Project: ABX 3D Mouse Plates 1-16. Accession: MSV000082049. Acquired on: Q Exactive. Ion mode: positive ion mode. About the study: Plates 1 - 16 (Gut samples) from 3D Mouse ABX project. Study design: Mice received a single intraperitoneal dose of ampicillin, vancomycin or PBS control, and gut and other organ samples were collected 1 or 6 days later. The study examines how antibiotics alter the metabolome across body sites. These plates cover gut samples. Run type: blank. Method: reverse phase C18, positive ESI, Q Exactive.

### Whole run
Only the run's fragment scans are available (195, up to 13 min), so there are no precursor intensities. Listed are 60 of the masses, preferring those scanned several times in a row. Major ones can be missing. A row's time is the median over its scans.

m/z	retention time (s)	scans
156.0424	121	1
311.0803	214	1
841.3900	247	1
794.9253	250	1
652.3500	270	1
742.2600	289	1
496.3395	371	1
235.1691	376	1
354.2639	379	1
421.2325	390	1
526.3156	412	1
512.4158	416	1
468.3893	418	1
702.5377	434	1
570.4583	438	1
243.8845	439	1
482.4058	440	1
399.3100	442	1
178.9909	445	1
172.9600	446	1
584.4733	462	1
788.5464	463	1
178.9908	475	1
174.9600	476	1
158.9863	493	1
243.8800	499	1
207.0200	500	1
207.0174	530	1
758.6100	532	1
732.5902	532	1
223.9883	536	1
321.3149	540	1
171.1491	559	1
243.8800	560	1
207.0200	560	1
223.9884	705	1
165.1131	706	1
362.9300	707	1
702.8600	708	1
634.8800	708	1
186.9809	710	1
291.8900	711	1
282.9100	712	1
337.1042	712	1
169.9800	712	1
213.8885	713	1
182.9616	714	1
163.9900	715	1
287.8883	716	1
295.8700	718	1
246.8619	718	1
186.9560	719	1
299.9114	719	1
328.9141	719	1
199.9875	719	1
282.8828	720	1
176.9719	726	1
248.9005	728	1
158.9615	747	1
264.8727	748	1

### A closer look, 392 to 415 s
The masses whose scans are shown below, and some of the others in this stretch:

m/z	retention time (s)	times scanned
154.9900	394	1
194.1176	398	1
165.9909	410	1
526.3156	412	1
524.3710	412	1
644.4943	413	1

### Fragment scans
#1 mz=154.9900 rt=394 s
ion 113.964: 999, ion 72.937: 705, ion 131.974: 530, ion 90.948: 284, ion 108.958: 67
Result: Likely inorganic or metal-containing ion. (p = 0.80)

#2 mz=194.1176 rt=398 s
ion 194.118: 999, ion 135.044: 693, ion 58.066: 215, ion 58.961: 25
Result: Tentatively (4-carboxyphenyl)methyl-trimethylazanium, C[N+](C)(C)Cc1ccc(C(=O)O)cc1 (C11H16NO2, [M]+). (p = 0.57).
Ranked candidates for C11H16NO2 [M]+: (4-carboxyphenyl)methyl-trimethylazanium, C[N+](C)(C)Cc1ccc(C(=O)O)cc1: 57%; (3-carboxyphenyl)methyl-trimethylazanium, C[N+](C)(C)Cc1cccc(C(=O)O)c1: 6%; none of these: 37%
Assigned peaks: 194.118 C11H16NO2+ precursor; 135.044 C8H7O2+ (loss of C3H9N); 58.066 C3H8N+ (loss of C8H8O2)

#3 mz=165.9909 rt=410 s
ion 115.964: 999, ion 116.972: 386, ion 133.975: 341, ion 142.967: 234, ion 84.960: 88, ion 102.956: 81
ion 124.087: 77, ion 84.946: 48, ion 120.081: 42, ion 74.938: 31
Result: Likely inorganic or metal-containing ion. (p = 0.80)

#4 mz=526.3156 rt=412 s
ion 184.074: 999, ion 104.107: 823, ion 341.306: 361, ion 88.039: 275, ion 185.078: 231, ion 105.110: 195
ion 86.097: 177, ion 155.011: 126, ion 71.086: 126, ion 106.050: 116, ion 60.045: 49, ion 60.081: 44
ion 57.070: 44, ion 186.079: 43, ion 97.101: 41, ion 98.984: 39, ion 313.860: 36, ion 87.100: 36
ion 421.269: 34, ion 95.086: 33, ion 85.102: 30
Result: Tentatively the lipid LPS 18:0 (C24H48NO9P, [M+H]+). (p = 0.88).
Assigned peaks: 341.306 C21H41O3+ (loss of C3H8NO6P); 184.074 C5H15NO4P+; 155.011 C3H8O5P+; 106.050 C3H8NO3+; 104.107 C5H14NO+; 97.101 C7H13+; 88.039 C3H6NO2+; 86.097 C5H12N+; 71.086 C5H11+; 60.081 C3H10N+; 60.045 C2H6NO+; 57.070 C4H9+

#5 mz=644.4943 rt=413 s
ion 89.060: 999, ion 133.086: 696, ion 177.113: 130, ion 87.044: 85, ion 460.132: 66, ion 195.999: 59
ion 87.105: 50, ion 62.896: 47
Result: Ion C32H70NO11+, likely [M+NH4]+ of C32H66O11; structure open. (p = 0.87). Likely class: Organooxygen compounds.
Ranked candidates for C32H66O11 [M+NH4]+: CCCCCCCCCCCCOCCOCCOCCOCCOCCOCCOCCOCCOCCOCCO: 37%; CC(C)CC(C)CC(CC(C)C)OCCOCCOCCOCCOCCOCCOCCOCCOCCOCCO: 6%; CCCCCCCCCCC(C)OCCOCCOCCOCCOCCOCCOCCOCCOCCOCCO (in silico): 4%; none of these: 53%
Assigned peaks: 177.113 C8H17O4+; 133.086 C6H13O3+; 89.060 C4H9O2+; 87.044 C4H7O2+

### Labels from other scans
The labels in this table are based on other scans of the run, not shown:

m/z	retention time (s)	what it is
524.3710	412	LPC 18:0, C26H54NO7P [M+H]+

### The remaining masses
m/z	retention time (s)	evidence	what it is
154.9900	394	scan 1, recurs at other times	probably an inorganic or metal-containing ion (perhaps background, or a peak's tail)
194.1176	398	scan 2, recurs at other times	tentatively (4-carboxyphenyl)methyl-trimethylazanium, C11H16NO2 [M]+, usually a lab contaminant (perhaps background, or a peak's tail)
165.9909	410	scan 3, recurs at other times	probably an inorganic or metal-containing ion (perhaps background, or a peak's tail)
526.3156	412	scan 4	tentatively LPS 18:0, C24H48NO9P [M+H]+
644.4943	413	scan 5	probably C32H66O11 [M+NH4]+